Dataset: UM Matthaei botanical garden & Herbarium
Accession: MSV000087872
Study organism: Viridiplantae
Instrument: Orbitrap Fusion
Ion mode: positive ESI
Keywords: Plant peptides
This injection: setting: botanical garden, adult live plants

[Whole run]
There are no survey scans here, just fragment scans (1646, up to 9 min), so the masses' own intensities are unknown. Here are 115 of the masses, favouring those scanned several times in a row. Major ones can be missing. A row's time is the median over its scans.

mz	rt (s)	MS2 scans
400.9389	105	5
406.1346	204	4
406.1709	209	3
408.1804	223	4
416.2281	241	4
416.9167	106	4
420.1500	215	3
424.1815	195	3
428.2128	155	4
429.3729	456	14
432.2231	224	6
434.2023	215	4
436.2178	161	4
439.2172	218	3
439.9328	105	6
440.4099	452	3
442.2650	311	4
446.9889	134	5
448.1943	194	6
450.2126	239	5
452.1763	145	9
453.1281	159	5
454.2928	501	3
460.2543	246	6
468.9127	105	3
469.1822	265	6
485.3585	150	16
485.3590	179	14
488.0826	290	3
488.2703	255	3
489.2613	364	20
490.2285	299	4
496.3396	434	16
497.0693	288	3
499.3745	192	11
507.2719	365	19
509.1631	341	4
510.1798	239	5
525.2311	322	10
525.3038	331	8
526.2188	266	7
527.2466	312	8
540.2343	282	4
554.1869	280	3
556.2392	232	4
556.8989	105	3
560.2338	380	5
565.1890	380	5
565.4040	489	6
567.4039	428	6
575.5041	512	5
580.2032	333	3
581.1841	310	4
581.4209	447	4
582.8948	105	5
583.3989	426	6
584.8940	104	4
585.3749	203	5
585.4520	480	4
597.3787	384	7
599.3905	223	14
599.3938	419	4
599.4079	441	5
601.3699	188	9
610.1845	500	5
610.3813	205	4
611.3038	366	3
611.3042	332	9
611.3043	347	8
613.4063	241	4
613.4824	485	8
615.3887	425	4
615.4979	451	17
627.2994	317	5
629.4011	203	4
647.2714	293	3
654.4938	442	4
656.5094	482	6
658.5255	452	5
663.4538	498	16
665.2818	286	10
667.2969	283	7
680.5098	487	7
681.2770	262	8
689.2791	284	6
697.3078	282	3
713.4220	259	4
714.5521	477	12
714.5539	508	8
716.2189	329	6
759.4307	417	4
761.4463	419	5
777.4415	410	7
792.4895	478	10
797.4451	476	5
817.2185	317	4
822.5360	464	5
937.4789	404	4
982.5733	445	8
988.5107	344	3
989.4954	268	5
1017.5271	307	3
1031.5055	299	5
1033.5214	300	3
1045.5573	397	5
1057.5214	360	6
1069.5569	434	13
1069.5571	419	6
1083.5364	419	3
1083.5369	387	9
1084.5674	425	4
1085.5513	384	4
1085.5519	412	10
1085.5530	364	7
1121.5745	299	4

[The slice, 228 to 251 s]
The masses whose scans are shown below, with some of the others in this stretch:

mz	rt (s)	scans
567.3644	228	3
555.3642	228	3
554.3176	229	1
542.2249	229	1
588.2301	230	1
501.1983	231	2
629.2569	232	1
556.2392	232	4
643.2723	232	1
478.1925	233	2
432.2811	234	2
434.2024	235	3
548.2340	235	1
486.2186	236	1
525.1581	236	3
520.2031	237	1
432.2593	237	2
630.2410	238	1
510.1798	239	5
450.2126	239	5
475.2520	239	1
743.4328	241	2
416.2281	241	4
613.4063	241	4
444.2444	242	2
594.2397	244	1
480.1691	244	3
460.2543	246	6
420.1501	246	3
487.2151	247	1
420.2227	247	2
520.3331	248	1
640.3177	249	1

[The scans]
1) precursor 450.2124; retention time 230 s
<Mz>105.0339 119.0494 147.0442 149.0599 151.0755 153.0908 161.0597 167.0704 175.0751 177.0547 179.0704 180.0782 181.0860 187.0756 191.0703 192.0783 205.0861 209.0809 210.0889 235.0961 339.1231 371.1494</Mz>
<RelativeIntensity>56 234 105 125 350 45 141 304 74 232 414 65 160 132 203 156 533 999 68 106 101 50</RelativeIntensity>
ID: Composition C23H32NO8+; not identified further. (p = 0.95).
Peak assignments:
- 105.0339: C7H5O+
- 119.0494: C8H7O+
- 147.0442: C9H7O2+
- 149.0599: C9H9O2+
- 151.0755: C9H11O2+
- 153.0908: C9H13O2+
- 161.0597: C10H9O2+
- 167.0704: C9H11O3+
- 175.0751: C11H11O2+
- 177.0547: C10H9O3+
- 179.0704: C10H11O3+
- 181.0860: C10H13O3+
- 187.0756: C12H11O2+
- 191.0703: C11H11O3+
- 192.0783: C11H12O3+•
- 205.0861: C12H13O3+
- 209.0809: C11H13O4+
- 235.0961: C13H15O4+
- 339.1231: C20H19O5+
- 371.1494: C21H23O6+

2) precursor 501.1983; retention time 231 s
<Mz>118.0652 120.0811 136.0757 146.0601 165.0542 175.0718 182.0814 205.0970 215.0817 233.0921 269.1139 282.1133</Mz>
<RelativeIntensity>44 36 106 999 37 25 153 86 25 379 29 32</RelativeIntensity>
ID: Composition C24H29N4O8+; not identified further. (p = 0.92).
Peak assignments:
- 118.0652: C8H8N+
- 136.0757: C8H10NO+
- 146.0601: C9H8NO+
- 182.0814: C9H12NO3+
- 205.0970: C11H13N2O2+
- 233.0921: C12H13N2O3+

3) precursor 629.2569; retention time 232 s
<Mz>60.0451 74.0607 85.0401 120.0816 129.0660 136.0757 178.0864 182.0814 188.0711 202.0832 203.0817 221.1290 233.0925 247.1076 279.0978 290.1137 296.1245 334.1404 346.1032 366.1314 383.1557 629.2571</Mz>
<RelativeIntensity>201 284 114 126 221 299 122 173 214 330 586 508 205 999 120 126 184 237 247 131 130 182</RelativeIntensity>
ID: Fragments with one fitting formula: 136.0757 C8H10NO+, 129.0660 C5H9N2O2+, 85.0401 C3H5N2O+, 74.0607 C3H8NO+. Tentative formulas, best first: C27H42N4O11P+, score 0.08.

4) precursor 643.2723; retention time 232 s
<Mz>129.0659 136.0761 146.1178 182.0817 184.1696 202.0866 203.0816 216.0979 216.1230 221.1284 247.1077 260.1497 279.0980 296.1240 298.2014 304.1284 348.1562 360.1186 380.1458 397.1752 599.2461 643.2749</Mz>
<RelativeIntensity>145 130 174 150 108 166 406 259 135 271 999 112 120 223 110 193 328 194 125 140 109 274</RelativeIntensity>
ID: Best ion formula, uncertain: C30H39N6O10+. (p = 0.84).
Peak assignments:
- 129.0659: C5H9N2O2+
- 136.0761: C8H10NO+
- 146.1178: C7H16NO2+
- 182.0817: C9H12NO3+
- 184.1696: C11H22NO+
- 202.0866: C12H12NO2+
- 203.0816: C11H11N2O2+
- 216.0979: C8H14N3O4+
- 216.1230: C10H18NO4+
- 221.1284: C12H17N2O2+
- 247.1077: C13H15N2O3+
- 260.1497: C12H22NO5+
- 279.0980: C13H15N2O5+
- 296.1240: C13H18N3O5+
- 298.2014: C16H28NO4+
- 304.1284: C13H16N6O3+•
- 348.1562: C17H22N3O5+
- 360.1186: C17H18N3O6+
- 380.1458: C17H22N3O7+
- 599.2461: C28H35N6O9+ (loss of C2H4O)
- 643.2749: precursor

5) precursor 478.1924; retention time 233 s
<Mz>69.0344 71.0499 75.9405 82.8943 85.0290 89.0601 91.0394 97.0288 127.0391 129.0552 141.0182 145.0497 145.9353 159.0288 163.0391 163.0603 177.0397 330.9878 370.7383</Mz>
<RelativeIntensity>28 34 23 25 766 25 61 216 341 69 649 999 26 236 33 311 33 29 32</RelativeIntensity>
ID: C20H32NO12+; most likely C20H28O12 as [M+NH4]+. No structure assigned. (p = 0.99).
Peak assignments:
- 85.0290: C4H5O2+
- 91.0394: C3H7O3+
- 97.0288: C5H5O2+
- 127.0391: C6H7O3+
- 129.0552: C6H9O3+
- 141.0182: C6H5O4+
- 145.0497: C6H9O4+
- 159.0288: C6H7O5+
- 163.0603: C6H11O5+

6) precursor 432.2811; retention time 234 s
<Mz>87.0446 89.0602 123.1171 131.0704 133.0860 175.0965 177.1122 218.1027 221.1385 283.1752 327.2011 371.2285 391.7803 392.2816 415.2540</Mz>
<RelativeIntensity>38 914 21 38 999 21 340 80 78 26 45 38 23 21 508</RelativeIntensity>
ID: Likely Nonaethylene glycol, OCCOCCOCCOCCOCCOCCOCCOCCOCCO (C18H38O10, [M+NH4]+). (p = 0.88).
Ranked candidates for C18H38O10 [M+NH4]+:
- Nonaethylene glycol, OCCOCCOCCOCCOCCOCCOCCOCCOCCO, p=88%
- none of these, p=12%
Peak assignments:
- 89.0602: C4H9O2+ (piece *CCOCCO)
- 133.0860: C6H13O3+ (piece *CCOCCOCCO)
- 177.1122: C8H17O4+ (piece *CCOCCOCCOCCO)
- 218.1027: C9H16NO5+
- 221.1385: C10H21O5+ (piece *CCOCCOCCOCCOCCO)
- 327.2011: C14H31O8+ (piece *OCCOCCOCCOCCOCCOCCOCCO)
- 415.2540: C18H39O10+ (loss of NH3)

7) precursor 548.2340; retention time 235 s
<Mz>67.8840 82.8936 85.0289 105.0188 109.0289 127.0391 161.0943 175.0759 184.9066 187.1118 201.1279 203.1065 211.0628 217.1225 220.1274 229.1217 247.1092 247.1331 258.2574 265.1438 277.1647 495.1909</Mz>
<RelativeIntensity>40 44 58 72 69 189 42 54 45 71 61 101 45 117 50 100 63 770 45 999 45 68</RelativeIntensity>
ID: C24H38NO13+; most likely C24H34O13 as [M+NH4]+. No structure assigned. (p = 0.89).
Peak assignments:
- 85.0289: C4H5O2+
- 105.0188: C3H5O4+
- 109.0289: C6H5O2+
- 127.0391: C6H7O3+
- 175.0759: C11H11O2+
- 187.1118: C13H15O+
- 201.1279: C14H17O+
- 203.1065: C13H15O2+
- 217.1225: C14H17O2+
- 229.1217: C15H17O2+
- 247.1331: C15H19O3+
- 265.1438: C15H21O4+
- 277.1647: C13H25O6+

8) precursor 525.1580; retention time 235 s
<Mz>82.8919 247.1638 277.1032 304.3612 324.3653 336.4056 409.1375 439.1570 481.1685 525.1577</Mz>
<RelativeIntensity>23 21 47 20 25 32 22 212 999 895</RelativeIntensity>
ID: C22H30NaO13+; most likely C22H30O13 as [M+Na]+. No structure assigned. (p = 0.98).
Ranked candidates for C22H30O13 [M+Na]+:
- COc1cc(C=CCO)ccc1OC(CO)COC1OC(COC(=O)CC(=O)O)C(O)C(O)C1O (in silico), p=10%
- none of these, p=90%
Peak assignments:
- 439.1570: C19H28NaO10+ (loss of C3H2O3)
- 481.1685: C21H30NaO11+ (loss of CO2)
- 525.1577: precursor

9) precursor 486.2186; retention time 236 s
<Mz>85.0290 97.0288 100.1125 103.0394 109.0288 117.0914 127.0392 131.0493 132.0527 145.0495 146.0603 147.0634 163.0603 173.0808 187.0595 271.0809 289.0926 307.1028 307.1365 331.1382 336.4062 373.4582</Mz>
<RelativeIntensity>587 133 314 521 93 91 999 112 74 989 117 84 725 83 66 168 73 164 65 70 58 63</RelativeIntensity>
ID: Composition C19H36NO13+; not identified further. (p = 0.99).
Peak assignments:
- 85.0290: C4H5O2+
- 97.0288: C5H5O2+
- 103.0394: C4H7O3+
- 109.0288: C6H5O2+
- 117.0914: C6H13O2+
- 127.0392: C6H7O3+
- 131.0493: C9H7O+
- 145.0495: C6H9O4+
- 163.0603: C6H11O5+
- 173.0808: C8H13O4+
- 187.0595: C8H11O5+
- 307.1028: C12H19O9+ (loss of C7H17NO4)

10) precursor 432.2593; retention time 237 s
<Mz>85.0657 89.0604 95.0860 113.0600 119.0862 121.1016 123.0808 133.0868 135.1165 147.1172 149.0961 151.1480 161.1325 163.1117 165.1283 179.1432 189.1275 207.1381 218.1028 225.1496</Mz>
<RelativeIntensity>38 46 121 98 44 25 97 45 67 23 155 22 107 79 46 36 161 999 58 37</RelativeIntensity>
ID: C21H38NO8+; most likely C21H34O8 as [M+NH4]+. No structure assigned. (p = 0.94).
Peak assignments:
- 89.0604: C4H9O2+
- 95.0860: C7H11+
- 113.0600: C6H9O2+
- 119.0862: C9H11+
- 123.0808: C8H11O+
- 133.0868: C6H13O3+
- 135.1165: C10H15+
- 149.0961: C10H13O+
- 161.1325: C12H17+
- 163.1117: C11H15O+
- 165.1283: C11H17O+
- 189.1275: C13H17O+
- 207.1381: C13H19O2+
- 218.1028: C9H16NO5+

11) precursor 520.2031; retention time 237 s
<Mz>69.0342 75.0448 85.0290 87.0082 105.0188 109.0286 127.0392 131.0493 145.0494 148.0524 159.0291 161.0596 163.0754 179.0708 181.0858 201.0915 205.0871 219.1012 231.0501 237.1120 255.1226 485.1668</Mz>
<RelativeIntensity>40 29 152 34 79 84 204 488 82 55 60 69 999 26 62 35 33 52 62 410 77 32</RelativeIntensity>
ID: Comes out with scan 8, and the two masses fit one molecule, C22H30O13, as [M+Na]+ there and [M+NH4]+ here. That would make the ion C22H34NO13+.
Ranked candidates for C22H30O13 [M+NH4]+:
- COc1cc(C=CCO)ccc1OC(CO)COC1OC(COC(=O)CC(=O)O)C(O)C(O)C1O (in silico), p=15%
- none of these, p=85%
Peak assignments:
- 69.0342: C4H5O+
- 85.0290: C4H5O2+
- 105.0188: C3H5O4+
- 109.0286: C6H5O2+
- 127.0392: C6H7O3+
- 131.0493: C9H7O+
- 145.0494: C6H9O4+
- 159.0291: C6H7O5+
- 161.0596: C10H9O2+
- 163.0754: C10H11O2+
- 181.0858: C10H13O3+
- 219.1012: C13H15O3+
- 231.0501: C9H11O7+
- 237.1120: C13H17O4+
- 255.1226: C13H19O5+

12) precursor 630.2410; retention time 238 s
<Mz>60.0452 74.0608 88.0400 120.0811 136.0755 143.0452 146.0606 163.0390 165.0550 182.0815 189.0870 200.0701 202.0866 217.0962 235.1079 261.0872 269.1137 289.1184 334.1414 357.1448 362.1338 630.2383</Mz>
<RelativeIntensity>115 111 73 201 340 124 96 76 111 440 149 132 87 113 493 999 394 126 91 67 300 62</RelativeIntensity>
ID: C29H36N5O11+; most likely C29H35N5O11 as [M+H]+. No structure assigned. (p = 0.74).
Peak assignments:
- 60.0452: C2H6NO+
- 74.0608: C3H8NO+
- 88.0400: C3H6NO2+
- 120.0811: C8H10N+
- 136.0755: C8H10NO+
- 143.0452: C5H7N2O3+
- 146.0606: C9H8NO+
- 163.0390: C9H7O3+
- 165.0550: C9H9O3+
- 182.0815: C9H12NO3+
- 189.0870: C7H13N2O4+
- 200.0701: C12H10NO2+
- 202.0866: C12H12NO2+
- 217.0962: C10H11N5O+•
- 235.1079: C12H15N2O3+
- 261.0872: C13H13N2O4+
- 269.1137: C12H17N2O5+
- 289.1184: C15H17N2O4+
- 357.1448: C19H21N2O5+
- 362.1338: C17H20N3O6+
- 630.2383: precursor

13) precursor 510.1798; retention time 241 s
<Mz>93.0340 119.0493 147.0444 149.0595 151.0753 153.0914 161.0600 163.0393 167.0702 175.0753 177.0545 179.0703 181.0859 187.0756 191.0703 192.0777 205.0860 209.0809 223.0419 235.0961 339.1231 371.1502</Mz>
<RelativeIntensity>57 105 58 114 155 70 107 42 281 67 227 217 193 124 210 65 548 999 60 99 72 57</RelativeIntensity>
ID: Best ion formula, uncertain: C24H32NO9S+. (p = 0.79).
Peak assignments:
- 93.0340: C6H5O+
- 119.0493: C8H7O+
- 147.0444: C9H7O2+
- 149.0595: C9H9O2+
- 151.0753: C9H11O2+
- 153.0914: C9H13O2+
- 161.0600: C10H9O2+
- 163.0393: C9H7O3+
- 167.0702: C9H11O3+
- 175.0753: C11H11O2+
- 177.0545: C10H9O3+
- 179.0703: C10H11O3+
- 181.0859: C10H13O3+
- 187.0756: C12H11O2+
- 191.0703: C11H11O3+
- 205.0860: C12H13O3+
- 209.0809: C11H13O4+
- 235.0961: C13H15O4+
- 339.1231: C20H19O5+
- 371.1502: C21H23O6+ (loss of C3H9NO3S)

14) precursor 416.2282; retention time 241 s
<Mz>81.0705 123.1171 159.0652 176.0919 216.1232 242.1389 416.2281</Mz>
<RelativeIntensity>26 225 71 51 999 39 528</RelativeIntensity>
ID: Best ion formula, uncertain: C20H34NO8+. (p = 0.81).
Peak assignments:
- 123.1171: C9H15+
- 159.0652: C7H11O4+
- 176.0919: C7H14NO4+
- 216.1232: C10H18NO4+
- 416.2281: precursor

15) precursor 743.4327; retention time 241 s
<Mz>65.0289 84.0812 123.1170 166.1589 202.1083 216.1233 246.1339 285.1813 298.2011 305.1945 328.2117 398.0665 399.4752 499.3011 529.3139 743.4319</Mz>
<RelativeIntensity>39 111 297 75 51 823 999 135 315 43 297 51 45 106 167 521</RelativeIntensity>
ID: Fragments with one fitting formula: 166.1589 C11H20N+, 123.1170 C9H15+, 84.0812 C5H10N+. Tentative formulas, best first: C37H63N2O13+, score 0.20.

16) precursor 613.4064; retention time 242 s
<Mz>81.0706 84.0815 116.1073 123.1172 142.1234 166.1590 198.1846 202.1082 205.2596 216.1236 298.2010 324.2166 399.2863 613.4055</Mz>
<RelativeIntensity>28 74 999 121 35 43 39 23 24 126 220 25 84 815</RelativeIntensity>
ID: C32H57N2O9+; most likely C32H56N2O9 as [M+H]+. No structure assigned. (p = 0.77).
Peak assignments:
- 84.0815: C5H10N+
- 116.1073: C6H14NO+
- 123.1172: C9H15+
- 166.1590: C11H20N+
- 216.1236: C10H18NO4+
- 298.2010: C16H28NO4+
- 399.2863: C21H39N2O5+
- 613.4055: precursor

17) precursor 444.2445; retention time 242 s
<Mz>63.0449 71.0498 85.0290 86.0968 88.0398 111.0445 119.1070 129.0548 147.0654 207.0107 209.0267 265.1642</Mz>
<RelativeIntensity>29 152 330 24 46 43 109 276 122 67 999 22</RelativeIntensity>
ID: Best ion formula, uncertain: C18H38NO11+. This scan alone may not settle the call.

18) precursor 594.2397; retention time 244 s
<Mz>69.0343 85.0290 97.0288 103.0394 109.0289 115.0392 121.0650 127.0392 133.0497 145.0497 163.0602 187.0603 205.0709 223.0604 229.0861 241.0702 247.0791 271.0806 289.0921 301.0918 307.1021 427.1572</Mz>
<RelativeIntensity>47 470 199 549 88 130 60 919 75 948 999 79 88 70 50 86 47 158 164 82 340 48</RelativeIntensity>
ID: C25H40NO15+; most likely C25H36O15 as [M+NH4]+. No structure assigned. (p = 0.98). Class: Saccharolipids.
Peak assignments:
- 69.0343: C4H5O+
- 85.0290: C4H5O2+
- 97.0288: C5H5O2+
- 103.0394: C4H7O3+
- 109.0289: C6H5O2+
- 115.0392: C5H7O3+
- 121.0650: C8H9O+
- 127.0392: C6H7O3+
- 133.0497: C5H9O4+
- 145.0497: C6H9O4+
- 163.0602: C6H11O5+
- 187.0603: C8H11O5+
- 205.0709: C8H13O6+
- 223.0604: C11H11O5+
- 229.0861: C14H13O3+
- 241.0702: C11H13O6+
- 271.0806: C12H15O7+
- 289.0921: C12H17O8+
- 301.0918: C13H17O8+
- 307.1021: C12H19O9+

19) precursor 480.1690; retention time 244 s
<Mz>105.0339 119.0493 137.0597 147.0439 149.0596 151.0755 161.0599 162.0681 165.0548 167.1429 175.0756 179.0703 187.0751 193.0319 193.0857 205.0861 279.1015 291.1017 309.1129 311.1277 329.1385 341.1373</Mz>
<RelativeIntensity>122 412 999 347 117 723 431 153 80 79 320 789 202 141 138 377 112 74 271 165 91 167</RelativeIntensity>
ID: Best ion formula, uncertain: C23H30NO8S+. (p = 0.79).
Peak assignments:
- 105.0339: C7H5O+
- 119.0493: C8H7O+
- 137.0597: C8H9O2+
- 147.0439: C9H7O2+
- 149.0596: C9H9O2+
- 151.0755: C9H11O2+
- 161.0599: C10H9O2+
- 162.0681: C10H10O2+•
- 165.0548: C9H9O3+
- 167.1429: C11H19O+
- 175.0756: C11H11O2+
- 179.0703: C10H11O3+
- 187.0751: C12H11O2+
- 193.0319: C10H9O2S+
- 193.0857: C11H13O3+
- 205.0861: C12H13O3+
- 279.1015: C18H15O3+
- 309.1129: C19H17O4+
- 311.1277: C19H19O4+ (loss of C4H11NO4S)
- 329.1385: C19H21O5+ (loss of C4H9NO3S)

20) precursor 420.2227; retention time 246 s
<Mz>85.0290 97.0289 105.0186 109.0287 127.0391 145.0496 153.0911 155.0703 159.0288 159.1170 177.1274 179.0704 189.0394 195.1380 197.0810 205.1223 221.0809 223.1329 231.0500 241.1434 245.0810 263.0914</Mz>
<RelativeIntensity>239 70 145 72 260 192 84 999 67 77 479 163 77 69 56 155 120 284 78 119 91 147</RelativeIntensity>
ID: C19H34NO9+; most likely C19H30O9 as [M+NH4]+. No structure assigned. (p = 0.93).
Peak assignments:
- 85.0290: C4H5O2+
- 97.0289: C5H5O2+
- 105.0186: C3H5O4+
- 109.0287: C6H5O2+
- 127.0391: C6H7O3+
- 145.0496: C6H9O4+
- 153.0911: C9H13O2+
- 155.0703: C8H11O3+
- 159.0288: C6H7O5+
- 159.1170: C12H15+
- 177.1274: C12H17O+
- 179.0704: C10H11O3+
- 189.0394: C7H9O6+
- 195.1380: C12H19O2+
- 197.0810: C10H13O4+
- 205.1223: C13H17O2+
- 221.0809: C12H13O4+
- 223.1329: C13H19O3+ (loss of C6H15NO6)
- 231.0500: C9H11O7+ (loss of C10H23NO2)
- 241.1434: C13H21O4+ (loss of C6H13NO5)

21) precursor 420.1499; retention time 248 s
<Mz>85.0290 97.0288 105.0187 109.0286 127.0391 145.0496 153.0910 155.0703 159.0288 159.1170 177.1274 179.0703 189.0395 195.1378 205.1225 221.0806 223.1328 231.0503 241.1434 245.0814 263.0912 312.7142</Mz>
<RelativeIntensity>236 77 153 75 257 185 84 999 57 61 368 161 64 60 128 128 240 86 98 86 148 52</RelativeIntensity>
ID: C17H26NO11+; most likely C17H22O11 as [M+NH4]+. No structure assigned. (p = 0.97).
Peak assignments:
- 85.0290: C4H5O2+
- 97.0288: C5H5O2+
- 105.0187: C3H5O4+
- 109.0286: C6H5O2+
- 127.0391: C6H7O3+
- 145.0496: C6H9O4+
- 153.0910: C9H13O2+
- 155.0703: C8H11O3+
- 159.0288: C6H7O5+
- 159.1170: C12H15+
- 177.1274: C12H17O+
- 179.0703: C10H11O3+
- 189.0395: C7H9O6+
- 195.1378: C12H19O2+
- 205.1225: C13H17O2+
- 221.0806: C12H13O4+ (loss of C5H13NO7)
- 223.1328: C13H19O3+ (loss of C4H7NO8)
- 231.0503: C9H11O7+ (loss of C8H15NO4)
- 241.1434: C13H21O4+ (loss of C4H5NO7)
- 245.0814: C14H13O4+
- 263.0912: C14H15O5+

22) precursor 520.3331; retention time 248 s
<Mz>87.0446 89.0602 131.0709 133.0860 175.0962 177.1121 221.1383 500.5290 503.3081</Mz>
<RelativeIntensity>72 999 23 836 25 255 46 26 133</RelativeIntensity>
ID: [M+NH4]+, C22H46O12, OCCOCCOCCOCCOCCOCCOCCOCCOCCOCCOCCO, undecaethylene glycol [level 2].
Peak assignments:
- 87.0446: C4H7O2+
- 89.0602: C4H9O2+ (piece *CCOCCO)
- 131.0709: C6H11O3+
- 133.0860: C6H13O3+ (piece *CCOCCOCCO)
- 175.0962: C8H15O4+
- 177.1121: C8H17O4+ (piece *CCOCCOCCOCCO)
- 221.1383: C10H21O5+ (piece *CCOCCOCCOCCOCCO)
- 503.3081: C22H47O12+ (loss of NH3)

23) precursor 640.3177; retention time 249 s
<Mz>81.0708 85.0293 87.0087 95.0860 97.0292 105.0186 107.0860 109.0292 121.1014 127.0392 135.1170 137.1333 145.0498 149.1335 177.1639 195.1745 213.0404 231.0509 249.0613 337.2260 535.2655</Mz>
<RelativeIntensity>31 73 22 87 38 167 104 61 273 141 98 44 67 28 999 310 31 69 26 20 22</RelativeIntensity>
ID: C28H50NO15+; most likely C28H46O15 as [M+NH4]+. No structure assigned. (p = 0.97).
Peak assignments:
- 85.0293: C4H5O2+
- 95.0860: C7H11+
- 105.0186: C3H5O4+
- 107.0860: C8H11+
- 109.0292: C6H5O2+
- 121.1014: C9H13+
- 127.0392: C6H7O3+
- 135.1170: C10H15+
- 137.1333: C10H17+
- 145.0498: C6H9O4+
- 177.1639: C13H21+
- 195.1745: C13H23O+
- 231.0509: C9H11O7+

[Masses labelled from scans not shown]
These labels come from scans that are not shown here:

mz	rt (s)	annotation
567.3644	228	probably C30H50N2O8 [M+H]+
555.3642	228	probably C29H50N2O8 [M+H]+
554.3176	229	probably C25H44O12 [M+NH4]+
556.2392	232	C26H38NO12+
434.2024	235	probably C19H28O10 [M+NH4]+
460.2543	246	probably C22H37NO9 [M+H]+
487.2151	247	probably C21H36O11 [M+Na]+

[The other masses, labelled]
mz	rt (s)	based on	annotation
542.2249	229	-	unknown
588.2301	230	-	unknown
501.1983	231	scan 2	C24H29N4O8+
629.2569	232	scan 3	unknown
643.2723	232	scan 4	tentatively C30H39N6O10+
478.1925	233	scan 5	probably C20H28O12 [M+NH4]+
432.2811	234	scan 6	likely Nonaethylene glycol, C18H38O10 [M+NH4]+, usually a lab contaminant
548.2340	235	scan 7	probably C24H34O13 [M+NH4]+
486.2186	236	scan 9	C19H36NO13+
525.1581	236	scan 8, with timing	probably [M+Na]+ of the molecule that gives 520.2031 (C22H30O13)
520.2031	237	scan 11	probably C22H30O13 [M+NH4]+
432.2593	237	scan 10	probably C21H34O8 [M+NH4]+
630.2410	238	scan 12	probably C29H35N5O11 [M+H]+
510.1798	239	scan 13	tentatively C24H32NO9S+
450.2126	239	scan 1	C23H32NO8+
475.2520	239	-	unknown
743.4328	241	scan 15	unknown
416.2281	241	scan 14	tentatively C20H34NO8+
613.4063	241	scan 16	probably C32H56N2O9 [M+H]+
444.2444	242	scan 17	tentatively C18H38NO11+
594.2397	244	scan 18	probably C25H36O15 [M+NH4]+
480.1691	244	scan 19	tentatively C23H30NO8S+
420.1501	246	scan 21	probably C17H22O11 [M+NH4]+
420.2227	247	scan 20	probably C19H30O9 [M+NH4]+
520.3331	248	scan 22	putatively undecaethylene glycol, C22H46O12 [M+NH4]+, usually a lab contaminant
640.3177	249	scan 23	probably C28H46O15 [M+NH4]+

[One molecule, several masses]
- At 237 s, 2 masses probably come from one molecule, C22H30O13: 520.2031 [M+NH4]+ and 525.1581 [M+Na]+.